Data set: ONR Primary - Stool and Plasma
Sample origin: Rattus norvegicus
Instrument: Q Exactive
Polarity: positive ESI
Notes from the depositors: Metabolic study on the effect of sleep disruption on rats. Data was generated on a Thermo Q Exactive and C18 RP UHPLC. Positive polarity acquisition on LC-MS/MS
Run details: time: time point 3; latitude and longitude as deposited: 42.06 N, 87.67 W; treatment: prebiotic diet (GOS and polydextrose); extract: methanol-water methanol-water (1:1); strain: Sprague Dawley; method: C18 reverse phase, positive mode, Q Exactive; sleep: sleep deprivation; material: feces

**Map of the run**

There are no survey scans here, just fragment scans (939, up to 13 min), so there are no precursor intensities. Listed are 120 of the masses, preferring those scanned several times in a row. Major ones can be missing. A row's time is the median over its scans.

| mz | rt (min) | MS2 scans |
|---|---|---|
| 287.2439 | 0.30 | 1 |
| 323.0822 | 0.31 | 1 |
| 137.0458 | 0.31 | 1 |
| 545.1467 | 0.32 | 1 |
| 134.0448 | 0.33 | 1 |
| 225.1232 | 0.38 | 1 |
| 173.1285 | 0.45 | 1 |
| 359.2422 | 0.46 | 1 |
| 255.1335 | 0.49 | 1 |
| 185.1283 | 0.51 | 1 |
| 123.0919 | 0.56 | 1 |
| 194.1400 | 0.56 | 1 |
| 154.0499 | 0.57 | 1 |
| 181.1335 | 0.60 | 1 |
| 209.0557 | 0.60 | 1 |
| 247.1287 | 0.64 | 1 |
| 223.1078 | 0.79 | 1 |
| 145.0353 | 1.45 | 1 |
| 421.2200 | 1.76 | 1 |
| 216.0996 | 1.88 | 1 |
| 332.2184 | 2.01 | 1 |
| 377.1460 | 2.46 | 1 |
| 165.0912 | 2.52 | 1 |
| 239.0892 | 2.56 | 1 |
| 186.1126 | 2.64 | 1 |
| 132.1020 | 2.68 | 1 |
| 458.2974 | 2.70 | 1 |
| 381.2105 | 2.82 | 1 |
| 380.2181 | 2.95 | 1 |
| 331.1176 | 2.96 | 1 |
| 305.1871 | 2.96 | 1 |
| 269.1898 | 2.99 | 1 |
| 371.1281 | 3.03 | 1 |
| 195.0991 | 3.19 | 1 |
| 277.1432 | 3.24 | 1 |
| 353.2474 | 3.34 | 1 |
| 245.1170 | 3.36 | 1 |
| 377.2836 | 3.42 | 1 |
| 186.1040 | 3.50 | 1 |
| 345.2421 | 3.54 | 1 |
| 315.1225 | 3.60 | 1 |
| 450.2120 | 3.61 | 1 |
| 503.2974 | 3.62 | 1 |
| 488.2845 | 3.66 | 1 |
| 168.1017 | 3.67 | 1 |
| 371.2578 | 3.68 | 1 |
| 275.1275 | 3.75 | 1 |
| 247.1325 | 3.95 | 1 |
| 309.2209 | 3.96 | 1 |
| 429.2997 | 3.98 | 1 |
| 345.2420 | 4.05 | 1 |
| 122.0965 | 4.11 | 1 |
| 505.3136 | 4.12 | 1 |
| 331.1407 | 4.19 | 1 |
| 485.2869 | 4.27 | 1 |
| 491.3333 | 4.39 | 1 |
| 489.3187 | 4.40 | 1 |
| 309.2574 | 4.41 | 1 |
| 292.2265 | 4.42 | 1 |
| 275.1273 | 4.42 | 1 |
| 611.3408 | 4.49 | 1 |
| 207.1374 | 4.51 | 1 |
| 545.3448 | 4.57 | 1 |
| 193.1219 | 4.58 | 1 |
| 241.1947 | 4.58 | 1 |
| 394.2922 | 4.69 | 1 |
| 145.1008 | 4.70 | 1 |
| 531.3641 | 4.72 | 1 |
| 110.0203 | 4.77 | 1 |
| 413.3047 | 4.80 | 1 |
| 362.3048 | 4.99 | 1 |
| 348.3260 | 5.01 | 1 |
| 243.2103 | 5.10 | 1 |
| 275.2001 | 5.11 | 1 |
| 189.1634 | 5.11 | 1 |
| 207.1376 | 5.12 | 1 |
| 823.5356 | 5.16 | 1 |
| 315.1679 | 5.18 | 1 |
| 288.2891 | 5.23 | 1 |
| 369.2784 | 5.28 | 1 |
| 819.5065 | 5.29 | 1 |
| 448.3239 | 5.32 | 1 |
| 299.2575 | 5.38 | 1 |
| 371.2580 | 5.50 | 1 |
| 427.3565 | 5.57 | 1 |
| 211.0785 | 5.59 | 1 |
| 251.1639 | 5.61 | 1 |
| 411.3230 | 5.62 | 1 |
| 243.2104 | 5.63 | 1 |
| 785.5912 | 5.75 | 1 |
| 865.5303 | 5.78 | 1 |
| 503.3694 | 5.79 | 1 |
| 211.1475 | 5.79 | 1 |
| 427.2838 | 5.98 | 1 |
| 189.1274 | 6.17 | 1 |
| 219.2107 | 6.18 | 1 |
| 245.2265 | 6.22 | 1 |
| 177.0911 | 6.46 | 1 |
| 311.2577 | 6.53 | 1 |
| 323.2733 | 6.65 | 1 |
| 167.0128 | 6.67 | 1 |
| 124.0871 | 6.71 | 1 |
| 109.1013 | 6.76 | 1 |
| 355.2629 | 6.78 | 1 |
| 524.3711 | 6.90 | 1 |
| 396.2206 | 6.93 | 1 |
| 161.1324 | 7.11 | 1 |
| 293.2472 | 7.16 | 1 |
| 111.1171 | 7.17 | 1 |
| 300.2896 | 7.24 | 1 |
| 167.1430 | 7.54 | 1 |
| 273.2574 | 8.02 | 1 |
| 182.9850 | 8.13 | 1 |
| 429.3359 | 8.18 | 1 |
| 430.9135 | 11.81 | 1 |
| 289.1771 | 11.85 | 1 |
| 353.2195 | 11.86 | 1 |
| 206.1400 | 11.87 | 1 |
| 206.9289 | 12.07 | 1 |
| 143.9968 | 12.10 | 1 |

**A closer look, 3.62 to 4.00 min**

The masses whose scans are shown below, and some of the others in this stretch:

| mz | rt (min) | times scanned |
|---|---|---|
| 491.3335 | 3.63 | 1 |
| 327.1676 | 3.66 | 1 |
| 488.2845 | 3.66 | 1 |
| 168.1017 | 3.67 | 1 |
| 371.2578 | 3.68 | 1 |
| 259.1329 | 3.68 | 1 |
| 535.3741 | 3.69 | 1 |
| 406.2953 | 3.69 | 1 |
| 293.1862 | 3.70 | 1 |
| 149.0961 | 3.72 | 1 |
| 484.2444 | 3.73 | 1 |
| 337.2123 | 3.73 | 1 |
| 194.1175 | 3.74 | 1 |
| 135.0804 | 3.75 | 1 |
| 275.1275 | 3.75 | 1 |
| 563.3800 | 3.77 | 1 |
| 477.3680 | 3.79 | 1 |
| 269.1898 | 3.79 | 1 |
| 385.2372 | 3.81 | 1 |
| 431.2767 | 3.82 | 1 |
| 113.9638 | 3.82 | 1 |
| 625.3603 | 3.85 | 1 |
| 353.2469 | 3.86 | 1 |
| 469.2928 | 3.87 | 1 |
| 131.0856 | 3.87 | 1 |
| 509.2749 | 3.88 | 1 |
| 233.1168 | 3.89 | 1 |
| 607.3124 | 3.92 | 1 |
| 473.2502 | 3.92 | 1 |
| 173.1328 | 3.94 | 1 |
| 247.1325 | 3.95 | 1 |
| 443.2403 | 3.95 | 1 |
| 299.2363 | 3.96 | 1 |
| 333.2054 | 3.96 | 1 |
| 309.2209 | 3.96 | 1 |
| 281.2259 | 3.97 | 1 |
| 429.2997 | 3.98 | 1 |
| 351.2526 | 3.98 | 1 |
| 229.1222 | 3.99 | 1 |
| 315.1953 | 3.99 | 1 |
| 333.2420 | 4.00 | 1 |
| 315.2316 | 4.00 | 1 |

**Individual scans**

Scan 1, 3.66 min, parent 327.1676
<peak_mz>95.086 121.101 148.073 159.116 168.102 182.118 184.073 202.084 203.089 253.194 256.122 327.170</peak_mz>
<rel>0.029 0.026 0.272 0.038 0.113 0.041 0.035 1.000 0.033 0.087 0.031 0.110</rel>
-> Best ion formula, uncertain: C17H24N2NaO3+. (p = 0.69).
Peaks: 327.170: C17H24N2NaO3+ precursor; 202.084: C10H13NNaO2+; 182.118: C10H16NO2+; 168.102: C9H14NO2+; 148.073: C7H11NNaO+

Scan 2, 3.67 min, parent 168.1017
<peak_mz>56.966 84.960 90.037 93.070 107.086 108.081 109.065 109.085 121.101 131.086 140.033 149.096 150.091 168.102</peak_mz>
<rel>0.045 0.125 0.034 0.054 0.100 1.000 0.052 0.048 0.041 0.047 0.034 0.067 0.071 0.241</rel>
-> Ion C9H14NO2+, likely [M+H]+ of C9H13NO2; structure open. (p = 0.94).
Peaks: 168.102: C9H14NO2+ precursor; 150.091: C9H12NO+; 109.065: C7H9O+; 108.081: C7H10N+; 107.086: C8H11+; 93.070: C7H9+

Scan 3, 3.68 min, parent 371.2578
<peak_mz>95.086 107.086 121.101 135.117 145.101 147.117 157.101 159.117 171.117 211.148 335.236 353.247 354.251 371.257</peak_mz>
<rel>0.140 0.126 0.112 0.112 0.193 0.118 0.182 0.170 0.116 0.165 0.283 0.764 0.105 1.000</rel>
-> Composition C24H35O3+; not identified further. (p = 1.00).
Peaks: 371.257: C24H35O3+ precursor; 353.247: C24H33O2+; 335.236: C24H31O+; 211.148: C16H19+; 171.117: C13H15+; 159.117: C12H15+; 157.101: C12H13+; 147.117: C11H15+; 145.101: C11H13+; 135.117: C10H15+; 121.101: C9H13+; 107.086: C8H11+; 95.086: C7H11+

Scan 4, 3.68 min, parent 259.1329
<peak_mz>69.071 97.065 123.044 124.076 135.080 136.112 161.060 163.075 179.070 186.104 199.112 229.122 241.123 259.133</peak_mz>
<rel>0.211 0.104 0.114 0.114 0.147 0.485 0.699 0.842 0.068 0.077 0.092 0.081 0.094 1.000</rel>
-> Composition C16H19O3+; not identified further. (p = 1.00).
Peaks: 259.133: C16H19O3+ precursor; 241.123: C16H17O2+; 229.122: C15H17O2+; 199.112: C14H15O+; 179.070: C10H11O3+; 163.075: C10H11O2+; 161.060: C10H9O2+; 135.080: C9H11O+; 123.044: C7H7O2+; 97.065: C6H9O+; 69.071: C5H9+

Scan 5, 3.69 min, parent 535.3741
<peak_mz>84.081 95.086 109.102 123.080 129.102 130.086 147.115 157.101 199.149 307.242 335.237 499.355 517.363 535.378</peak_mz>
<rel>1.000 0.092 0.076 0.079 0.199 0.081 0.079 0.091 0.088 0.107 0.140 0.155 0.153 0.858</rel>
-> Level 3: related to the [M+H]+ ion of Lys-bMCA, CC(CCC(=O)NC(CCCCN)C(=O)O)C1CCC2C3C(O)C(O)C4CC(O)CCC4(C)C3CCC12C, with -H2 (-2.0157 Da). (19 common, 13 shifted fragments) So [M+H]+ of C30H50N2O6. The formula is firmer than the structure.
Peaks: 535.378: C30H51N2O6+ precursor; 517.363: C30H49N2O5+; 499.355: C30H47N2O4+; 199.149: C15H19+; 157.101: C12H13+; 130.086: C6H12NO2+; 129.102: C6H13N2O+; 109.102: C8H13+; 95.086: C7H11+; 84.081: C5H10N+

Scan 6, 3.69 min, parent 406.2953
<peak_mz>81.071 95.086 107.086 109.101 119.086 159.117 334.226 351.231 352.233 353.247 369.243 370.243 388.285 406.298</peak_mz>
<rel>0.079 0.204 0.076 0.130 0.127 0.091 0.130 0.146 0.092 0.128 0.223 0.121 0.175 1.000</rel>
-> Best ion formula, uncertain: C24H40NO4+. (p = 0.88).
Ranked candidates for C24H36O4 [M+NH4]+: CC(=O)OC1CCC2(C)C3CCC4(C)C(C(C)=O)CC(C)C4C3CC3OC32C1 (13%); CC(=O)OC1CCC2(C)C3CCC4(C)C(CC(C)C4C(C)=O)C3CC3OC32C1 (5%); none of these (82%)
Peaks: 406.298: C24H40NO4+ precursor; 388.285: C24H38NO3+; 159.117: C12H15+; 119.086: C9H11+; 109.101: C8H13+; 107.086: C8H11+; 95.086: C7H11+; 81.071: C6H9+

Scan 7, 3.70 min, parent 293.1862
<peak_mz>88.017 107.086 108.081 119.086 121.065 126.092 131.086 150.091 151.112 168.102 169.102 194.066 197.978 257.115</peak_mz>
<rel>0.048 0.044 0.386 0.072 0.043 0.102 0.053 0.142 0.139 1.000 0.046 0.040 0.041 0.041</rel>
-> Composition C16H25N2O3+; not identified further. (p = 0.98).
Peaks: 169.102: C13H13+; 168.102: C9H14NO2+; 151.112: C10H15O+; 150.091: C9H12NO+; 131.086: C10H11+; 126.092: C7H12NO+; 121.065: C8H9O+; 119.086: C9H11+; 108.081: C7H10N+; 107.086: C8H11+

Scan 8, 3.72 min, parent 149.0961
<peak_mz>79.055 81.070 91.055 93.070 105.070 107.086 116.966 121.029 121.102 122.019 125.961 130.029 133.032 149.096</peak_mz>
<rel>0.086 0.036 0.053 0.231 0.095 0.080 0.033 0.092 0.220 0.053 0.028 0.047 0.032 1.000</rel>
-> Composition C10H13O+; not identified further. (p = 1.00).
Ranked candidates for C10H14O2 [M+H-H2O]+: Perillic acid, C=C(C)C1CC=C(C(=O)O)CC1 (21%); suspensolide, CC1=CCOC(=O)CC=CCC1 (4%); none of these (75%)
Peaks: 149.096: C10H13O+ precursor; 121.102: C9H13+; 107.086: C8H11+; 105.070: C8H9+; 93.070: C7H9+; 91.055: C7H7+; 81.070: C6H9+; 79.055: C6H7+

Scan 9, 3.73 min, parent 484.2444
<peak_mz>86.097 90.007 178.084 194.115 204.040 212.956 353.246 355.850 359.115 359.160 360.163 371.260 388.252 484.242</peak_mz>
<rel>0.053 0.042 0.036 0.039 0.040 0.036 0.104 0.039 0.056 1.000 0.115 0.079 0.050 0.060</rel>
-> Best ion formula, uncertain: C26H34N3O6+. (p = 0.75).
Peaks: 484.242: C26H34N3O6+ precursor; 359.160: C19H23N2O5+; 353.246: C22H31N3O+•; 86.097: C5H12N+

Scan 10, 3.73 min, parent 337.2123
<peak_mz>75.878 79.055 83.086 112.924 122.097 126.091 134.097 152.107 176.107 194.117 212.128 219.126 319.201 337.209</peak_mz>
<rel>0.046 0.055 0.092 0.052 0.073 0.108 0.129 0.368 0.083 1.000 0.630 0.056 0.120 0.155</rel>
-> Best ion formula, uncertain: C21H30NaO2+. This ion alone may not settle the call. Much of the strong signal is not assigned to this ion.

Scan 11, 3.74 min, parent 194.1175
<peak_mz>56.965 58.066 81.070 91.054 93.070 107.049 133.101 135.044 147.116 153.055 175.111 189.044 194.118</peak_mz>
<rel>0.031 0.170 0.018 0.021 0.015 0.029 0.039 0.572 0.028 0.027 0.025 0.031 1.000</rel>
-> [M]+ of C11H16NO2; best candidate, uncertain: (4-carboxyphenyl)methyl-trimethylazanium, C[N+](C)(C)Cc1ccc(C(=O)O)cc1. (p = 0.56).
Ranked candidates for C11H16NO2 [M]+: (4-carboxyphenyl)methyl-trimethylazanium, C[N+](C)(C)Cc1ccc(C(=O)O)cc1 (56%); (3-carboxyphenyl)methyl-trimethylazanium, C[N+](C)(C)Cc1cccc(C(=O)O)c1 (6%); none of these (38%)
Peaks: 194.118: C11H16NO2+ precursor; 135.044: C8H7O2+; 133.101: C10H13+; 107.049: C7H7O+; 58.066: C3H8N+

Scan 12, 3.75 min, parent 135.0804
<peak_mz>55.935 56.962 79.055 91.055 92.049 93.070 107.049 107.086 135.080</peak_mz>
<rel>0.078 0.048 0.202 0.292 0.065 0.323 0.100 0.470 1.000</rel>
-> Composition C9H11O+; not identified further. (p = 1.00).
Peaks: 135.080: C9H11O+ precursor; 107.086: C8H11+; 107.049: C7H7O+; 93.070: C7H9+; 91.055: C7H7+; 79.055: C6H7+

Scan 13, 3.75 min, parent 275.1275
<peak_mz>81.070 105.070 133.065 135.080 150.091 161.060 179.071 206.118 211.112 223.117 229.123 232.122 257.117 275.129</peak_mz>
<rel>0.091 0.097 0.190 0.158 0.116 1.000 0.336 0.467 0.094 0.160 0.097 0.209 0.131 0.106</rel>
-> Composition C16H19O4+; not identified further. (p = 0.96).
Peaks: 275.129: C16H19O4+ precursor; 229.123: C15H17O2+; 211.112: C15H15O+; 179.071: C10H11O3+; 161.060: C10H9O2+; 135.080: C9H11O+; 133.065: C9H9O+; 105.070: C8H9+; 81.070: C6H9+

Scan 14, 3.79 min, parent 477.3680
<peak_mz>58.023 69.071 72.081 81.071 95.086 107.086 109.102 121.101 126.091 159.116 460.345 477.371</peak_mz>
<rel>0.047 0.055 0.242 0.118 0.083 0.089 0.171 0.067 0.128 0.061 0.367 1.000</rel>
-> Ion C28H49N2O4+, likely [M+H]+ of C28H48N2O4; structure open. (p = 0.84). Class: Steroids and steroid derivatives.
Ranked candidates for C28H48N2O4 [M+H]+: CC(C=CC(=O)NCCCCN)C1CCC2C3C(O)C(O)C4CC(O)CCC4(C)C3CCC12C (in silico) (8%); CC(=CCC(=O)NCCCCN)C1CCC2C3C(O)CC4CC(O)CCC4(C)C3CC(O)C12C (in silico) (4%); none of these (88%)
Peaks: 477.371: C28H49N2O4+ precursor; 126.091: C7H12NO+; 121.101: C9H13+; 109.102: C8H13+; 107.086: C8H11+; 95.086: C7H11+; 81.071: C6H9+; 72.081: C4H10N+; 69.071: C5H9+

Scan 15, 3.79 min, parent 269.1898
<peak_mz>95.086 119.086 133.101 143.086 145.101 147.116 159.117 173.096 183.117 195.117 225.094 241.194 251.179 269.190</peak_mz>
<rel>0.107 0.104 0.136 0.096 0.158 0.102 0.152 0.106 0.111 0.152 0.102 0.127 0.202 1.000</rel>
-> Composition C19H25O+; not identified further. (p = 1.00).
Peaks: 269.190: C19H25O+ precursor; 251.179: C19H23+; 195.117: C15H15+; 183.117: C14H15+; 173.096: C12H13O+; 159.117: C12H15+; 147.116: C11H15+; 145.101: C11H13+; 143.086: C11H11+; 133.101: C10H13+; 119.086: C9H11+; 95.086: C7H11+

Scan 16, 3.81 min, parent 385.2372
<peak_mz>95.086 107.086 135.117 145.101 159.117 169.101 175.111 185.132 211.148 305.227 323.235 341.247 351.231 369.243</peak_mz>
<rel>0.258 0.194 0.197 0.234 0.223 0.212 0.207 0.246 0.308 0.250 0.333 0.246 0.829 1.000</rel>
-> Best ion formula, uncertain: C24H33O4+. (p = 0.73).
Peaks: 341.247: C23H33O2+; 305.227: C23H29+; 211.148: C16H19+; 185.132: C14H17+; 175.111: C12H15O+; 169.101: C13H13+; 159.117: C12H15+; 145.101: C11H13+; 135.117: C10H15+; 107.086: C8H11+; 95.086: C7H11+

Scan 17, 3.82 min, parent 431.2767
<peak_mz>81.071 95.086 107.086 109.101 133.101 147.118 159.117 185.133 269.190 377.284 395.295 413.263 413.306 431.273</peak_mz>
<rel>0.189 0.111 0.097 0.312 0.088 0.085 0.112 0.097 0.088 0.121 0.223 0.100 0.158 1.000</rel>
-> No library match. No formula scored well. Fragments with one fitting formula: 159.117 C12H15+, 133.101 C10H13+, 109.101 C8H13+, 107.086 C8H11+, 95.086 C7H11+, 81.071 C6H9+.

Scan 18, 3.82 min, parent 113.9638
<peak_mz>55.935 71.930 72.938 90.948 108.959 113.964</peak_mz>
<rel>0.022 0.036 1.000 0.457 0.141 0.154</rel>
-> Probably not a sample metabolite as such: iron adduct ion, FeC2H4NO+. (p = 0.97)

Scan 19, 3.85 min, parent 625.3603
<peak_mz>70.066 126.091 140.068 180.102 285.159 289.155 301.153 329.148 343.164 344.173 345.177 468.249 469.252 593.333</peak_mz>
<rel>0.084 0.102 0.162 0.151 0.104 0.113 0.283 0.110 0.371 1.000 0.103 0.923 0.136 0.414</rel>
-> Ion C34H49N4O7+, likely [M+H]+ of C34H48N4O7; structure open. (p = 0.97). Class: Tetrapyrroles and derivatives.
Peaks: 593.333: C33H45N4O6+; 468.249: C26H34N3O5+; 344.173: C19H24N2O4+•; 343.164: C16H25NO7+•; 329.148: C15H23NO7+•; 301.153: C14H23NO6+•; 289.155: C16H21N2O3+; 180.102: C10H14NO2+; 126.091: C7H12NO+; 70.066: C4H8N+

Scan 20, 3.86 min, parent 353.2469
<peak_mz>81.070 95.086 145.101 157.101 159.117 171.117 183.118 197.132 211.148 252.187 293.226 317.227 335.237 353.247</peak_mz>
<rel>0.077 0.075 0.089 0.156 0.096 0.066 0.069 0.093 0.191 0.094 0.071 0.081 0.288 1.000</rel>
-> Composition C24H33O2+; not identified further. (p = 0.99). Class: Steroids and steroid derivatives.
Peaks: 353.247: C24H33O2+ precursor; 335.237: C24H31O+; 317.227: C24H29+; 252.187: C19H24+•; 211.148: C16H19+; 197.132: C15H17+; 183.118: C14H15+; 171.117: C13H15+; 159.117: C12H15+; 157.101: C12H13+; 145.101: C11H13+; 95.086: C7H11+; 81.070: C6H9+

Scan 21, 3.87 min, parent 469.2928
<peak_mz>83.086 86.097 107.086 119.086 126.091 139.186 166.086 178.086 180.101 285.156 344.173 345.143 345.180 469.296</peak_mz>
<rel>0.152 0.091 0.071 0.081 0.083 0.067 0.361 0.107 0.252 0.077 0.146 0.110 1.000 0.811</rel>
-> Composition C27H42NaO5+; not identified further. This ion alone may not settle the call. Much of the strong signal is not assigned to this ion.

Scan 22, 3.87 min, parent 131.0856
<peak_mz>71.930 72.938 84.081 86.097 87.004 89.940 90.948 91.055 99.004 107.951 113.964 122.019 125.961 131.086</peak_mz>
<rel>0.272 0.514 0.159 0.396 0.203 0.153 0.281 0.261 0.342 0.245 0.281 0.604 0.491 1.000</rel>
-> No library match. No formula scored well. Fragments with one fitting formula: 91.055 C7H7+. Often a marker: 91.055 (benzyl or tropylium); isomers are possible.

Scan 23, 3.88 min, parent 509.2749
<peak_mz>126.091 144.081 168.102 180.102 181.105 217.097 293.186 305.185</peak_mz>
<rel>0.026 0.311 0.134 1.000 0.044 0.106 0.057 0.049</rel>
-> Best ion formula, uncertain: C28H37N4O5+. This ion alone may not settle the call. (p = 0.53).
Peaks: 305.185: C17H25N2O3+; 293.186: C16H25N2O3+; 217.097: C12H13N2O2+; 180.102: C10H14NO2+; 168.102: C9H14NO2+; 144.081: C10H10N+

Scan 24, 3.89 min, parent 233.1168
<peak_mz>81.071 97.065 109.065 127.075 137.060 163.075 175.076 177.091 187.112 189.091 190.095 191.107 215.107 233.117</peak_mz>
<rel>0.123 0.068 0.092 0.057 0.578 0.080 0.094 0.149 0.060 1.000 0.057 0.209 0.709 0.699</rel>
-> Composition C14H17O3+; not identified further. (p = 1.00).
Peaks: 233.117: C14H17O3+ precursor; 215.107: C14H15O2+; 191.107: C12H15O2+; 189.091: C12H13O2+; 187.112: C13H15O+; 177.091: C11H13O2+; 175.076: C11H11O2+; 163.075: C10H11O2+; 137.060: C8H9O2+; 127.075: C7H11O2+; 109.065: C7H9O+; 97.065: C6H9O+; 81.071: C6H9+

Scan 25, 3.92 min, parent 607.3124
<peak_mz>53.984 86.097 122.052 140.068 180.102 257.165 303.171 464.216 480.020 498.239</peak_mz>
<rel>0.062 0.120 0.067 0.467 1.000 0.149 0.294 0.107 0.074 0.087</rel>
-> Best ion formula, uncertain: C33H43N4O7+. (p = 0.72).
Peaks: 498.239: C30H32N3O4+; 303.171: C17H23N2O3+; 257.165: C16H21N2O+; 180.102: C10H14NO2+; 86.097: C5H12N+

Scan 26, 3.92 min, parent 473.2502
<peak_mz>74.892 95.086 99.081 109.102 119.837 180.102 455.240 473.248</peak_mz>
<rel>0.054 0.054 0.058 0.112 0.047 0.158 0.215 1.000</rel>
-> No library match. Formula candidates: C22H37N2O9+ 0.30; C23H41N2O4S2+ 0.11. Neutral losses: H2O to 455.240. Fragments with one fitting formula: 109.102 C8H13+, 99.081 C6H11O+, 95.086 C7H11+.

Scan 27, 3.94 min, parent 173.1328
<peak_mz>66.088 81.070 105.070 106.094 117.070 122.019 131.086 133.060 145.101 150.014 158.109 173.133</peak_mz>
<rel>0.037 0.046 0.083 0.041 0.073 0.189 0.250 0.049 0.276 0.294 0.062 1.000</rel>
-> Composition C13H17+; not identified further. (p = 0.95).
Ranked candidates for C13H18O [M+H-H2O]+: 1,4,4-trimethyl-2,3-dihydronaphthalen-1-ol, CC1(C)CCC(C)(O)c2ccccc21 (4%); 2-(5,6,7,8-tetrahydronaphthalen-2-yl)propan-2-ol, CC(C)(O)c1ccc2c(c1)CCCC2 (4%); 2-(5,6,7,8-tetrahydronaphthalen-1-yl)propan-2-ol, CC(C)(O)c1cccc2c1CCCC2 (3%); none of these (89%)
Peaks: 173.133: C13H17+ precursor; 158.109: C12H14+•; 145.101: C11H13+; 131.086: C10H11+; 117.070: C9H9+; 105.070: C8H9+; 81.070: C6H9+

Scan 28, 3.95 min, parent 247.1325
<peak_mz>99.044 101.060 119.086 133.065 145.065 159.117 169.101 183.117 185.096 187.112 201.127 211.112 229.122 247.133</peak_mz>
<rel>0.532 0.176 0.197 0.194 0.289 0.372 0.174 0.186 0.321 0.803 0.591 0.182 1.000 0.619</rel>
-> Composition C15H19O3+; not identified further. (p = 1.00).
Peaks: 247.133: C15H19O3+ precursor; 229.122: C15H17O2+; 211.112: C15H15O+; 201.127: C14H17O+; 187.112: C13H15O+; 185.096: C13H13O+; 183.117: C14H15+; 169.101: C13H13+; 159.117: C12H15+; 145.065: C10H9O+; 133.065: C9H9O+; 119.086: C9H11+; 101.060: C5H9O2+; 99.044: C5H7O2+

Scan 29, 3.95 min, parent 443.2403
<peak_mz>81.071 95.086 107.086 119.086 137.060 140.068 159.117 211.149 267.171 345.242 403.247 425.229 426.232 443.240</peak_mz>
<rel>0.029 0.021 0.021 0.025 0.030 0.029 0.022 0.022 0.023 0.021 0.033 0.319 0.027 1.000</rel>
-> Ion C24H36NaO6+, likely [M+Na]+ of C24H36O6; structure open. (p = 0.91).
Peaks: 443.240: C24H36NaO6+ precursor; 425.229: C24H34NaO5+; 345.242: C22H33O3+; 211.149: C16H19+; 159.117: C12H15+; 137.060: C8H9O2+; 119.086: C9H11+; 107.086: C8H11+; 95.086: C7H11+; 81.071: C6H9+

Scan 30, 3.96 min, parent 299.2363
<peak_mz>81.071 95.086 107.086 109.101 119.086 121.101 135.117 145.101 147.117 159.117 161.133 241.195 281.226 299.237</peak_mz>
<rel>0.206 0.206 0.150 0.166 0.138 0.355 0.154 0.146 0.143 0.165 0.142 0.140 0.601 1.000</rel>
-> Composition C21H31O+; not identified further. (p = 1.00). Class: Steroids and steroid derivatives.
Ranked candidates for C21H32O2 [M+H-H2O]+: 5beta-pregnan-3,20-dione, CC(=O)C1CCC2C3CCC4CC(=O)CCC4(C)C3CCC12C (24%); C=C1CCC2C3CCC4CC(C)(O)CCC4(C=O)C3CCC12C (4%); none of these (72%)
Peaks: 299.237: C21H31O+ precursor; 281.226: C21H29+; 241.195: C18H25+; 161.133: C12H17+; 159.117: C12H15+; 147.117: C11H15+; 145.101: C11H13+; 135.117: C10H15+; 121.101: C9H13+; 119.086: C9H11+; 109.101: C8H13+; 107.086: C8H11+; 95.086: C7H11+; 81.071: C6H9+

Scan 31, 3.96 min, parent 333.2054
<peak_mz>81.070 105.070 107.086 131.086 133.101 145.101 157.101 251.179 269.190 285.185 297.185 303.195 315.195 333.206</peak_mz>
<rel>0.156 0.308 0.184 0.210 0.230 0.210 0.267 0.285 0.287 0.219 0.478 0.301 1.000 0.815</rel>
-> Composition C20H29O4+; not identified further. (p = 1.00).
Peaks: 333.206: C20H29O4+ precursor; 315.195: C20H27O3+; 303.195: C19H27O3+; 297.185: C20H25O2+; 285.185: C19H25O2+; 269.190: C19H25O+; 251.179: C19H23+; 157.101: C12H13+; 145.101: C11H13+; 133.101: C10H13+; 131.086: C10H11+; 107.086: C8H11+; 105.070: C8H9+; 81.070: C6H9+

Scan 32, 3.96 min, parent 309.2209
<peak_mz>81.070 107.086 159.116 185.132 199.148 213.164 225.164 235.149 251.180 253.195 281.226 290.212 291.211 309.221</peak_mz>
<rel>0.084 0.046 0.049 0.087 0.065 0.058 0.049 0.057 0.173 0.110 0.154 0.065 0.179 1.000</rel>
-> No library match. No formula scored well. Neutral losses: H2O to 291.211, CO to 281.226. Fragments with one fitting formula: 107.086 C8H11+, 81.070 C6H9+.

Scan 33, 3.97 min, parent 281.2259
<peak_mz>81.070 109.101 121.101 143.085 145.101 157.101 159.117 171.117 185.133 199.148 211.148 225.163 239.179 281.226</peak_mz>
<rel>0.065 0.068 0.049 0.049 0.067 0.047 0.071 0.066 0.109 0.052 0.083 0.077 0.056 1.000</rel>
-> Composition C21H29+; not identified further. (p = 1.00).
Peaks: 281.226: C21H29+ precursor; 239.179: C18H23+; 225.163: C17H21+; 211.148: C16H19+; 199.148: C15H19+; 185.133: C14H17+; 171.117: C13H15+; 159.117: C12H15+; 157.101: C12H13+; 145.101: C11H13+; 121.101: C9H13+; 109.101: C8H13+; 81.070: C6H9+

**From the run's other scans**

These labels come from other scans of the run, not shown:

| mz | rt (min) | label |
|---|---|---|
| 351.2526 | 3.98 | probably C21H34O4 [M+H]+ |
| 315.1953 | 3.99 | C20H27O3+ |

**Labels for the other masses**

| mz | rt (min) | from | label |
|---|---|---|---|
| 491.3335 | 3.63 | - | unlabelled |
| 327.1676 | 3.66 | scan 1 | tentatively C17H24N2NaO3+ |
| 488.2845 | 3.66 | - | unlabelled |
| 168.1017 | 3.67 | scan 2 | probably C9H13NO2 [M+H]+ |
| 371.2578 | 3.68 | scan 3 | C24H35O3+ |
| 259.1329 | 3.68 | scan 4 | C16H19O3+ |
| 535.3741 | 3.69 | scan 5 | probably C30H50N2O6 [M+H]+ |
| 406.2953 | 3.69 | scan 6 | tentatively C24H40NO4+ |
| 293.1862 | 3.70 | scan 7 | C16H25N2O3+ |
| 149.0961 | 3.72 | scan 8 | C10H13O+ |
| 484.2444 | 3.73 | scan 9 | tentatively C26H34N3O6+ |
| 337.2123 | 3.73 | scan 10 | tentatively C21H30NaO2+ (the spectrum may be mixed) |
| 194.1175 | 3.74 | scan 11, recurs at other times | tentatively (4-carboxyphenyl)methyl-trimethylazanium, C11H16NO2 [M]+, usually a lab contaminant (perhaps background, or a peak's tail) |
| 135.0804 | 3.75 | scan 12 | C9H11O+ |
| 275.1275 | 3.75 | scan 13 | C16H19O4+ |
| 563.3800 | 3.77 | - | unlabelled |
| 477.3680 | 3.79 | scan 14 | probably C28H48N2O4 [M+H]+ |
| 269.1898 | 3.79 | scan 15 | C19H25O+ |
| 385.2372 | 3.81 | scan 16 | tentatively C24H33O4+ |
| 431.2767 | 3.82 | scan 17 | unlabelled |
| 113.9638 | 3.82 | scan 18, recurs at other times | probably an iron adduct ion (perhaps background, or a peak's tail) |
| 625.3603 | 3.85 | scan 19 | probably C34H48N4O7 [M+H]+ |
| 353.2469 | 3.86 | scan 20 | C24H33O2+ |
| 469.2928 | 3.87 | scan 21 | probably C27H42NaO5+ (the spectrum may be mixed) |
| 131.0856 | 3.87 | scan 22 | unlabelled |
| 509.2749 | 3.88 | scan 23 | tentatively C28H37N4O5+ |
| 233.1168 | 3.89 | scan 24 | C14H17O3+ |
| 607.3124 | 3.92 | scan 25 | tentatively C33H43N4O7+ |
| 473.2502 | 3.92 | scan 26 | unlabelled |
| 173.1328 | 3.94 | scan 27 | C13H17+ |
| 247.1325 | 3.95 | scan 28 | C15H19O3+ |
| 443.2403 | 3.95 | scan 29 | probably C24H36O6 [M+Na]+ |
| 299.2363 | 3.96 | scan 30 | C21H31O+ |
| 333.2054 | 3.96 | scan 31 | C20H29O4+ |
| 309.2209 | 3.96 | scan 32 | unlabelled |
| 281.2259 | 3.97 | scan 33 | C21H29+ |
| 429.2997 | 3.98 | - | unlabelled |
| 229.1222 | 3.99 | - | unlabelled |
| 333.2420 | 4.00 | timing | probably [M+H-H2O]+ of the molecule that gives 351.2526 (C21H34O4) |
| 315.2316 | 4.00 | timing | probably [M+H-2H2O]+ of the molecule that gives 351.2526 (C21H34O4) |

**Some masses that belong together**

- At 3.98 min, 3 masses probably come from one molecule, C21H34O4: 351.2526 [M+H]+, 333.2420 [M+H-H2O]+ and 315.2316 [M+H-2H2O]+.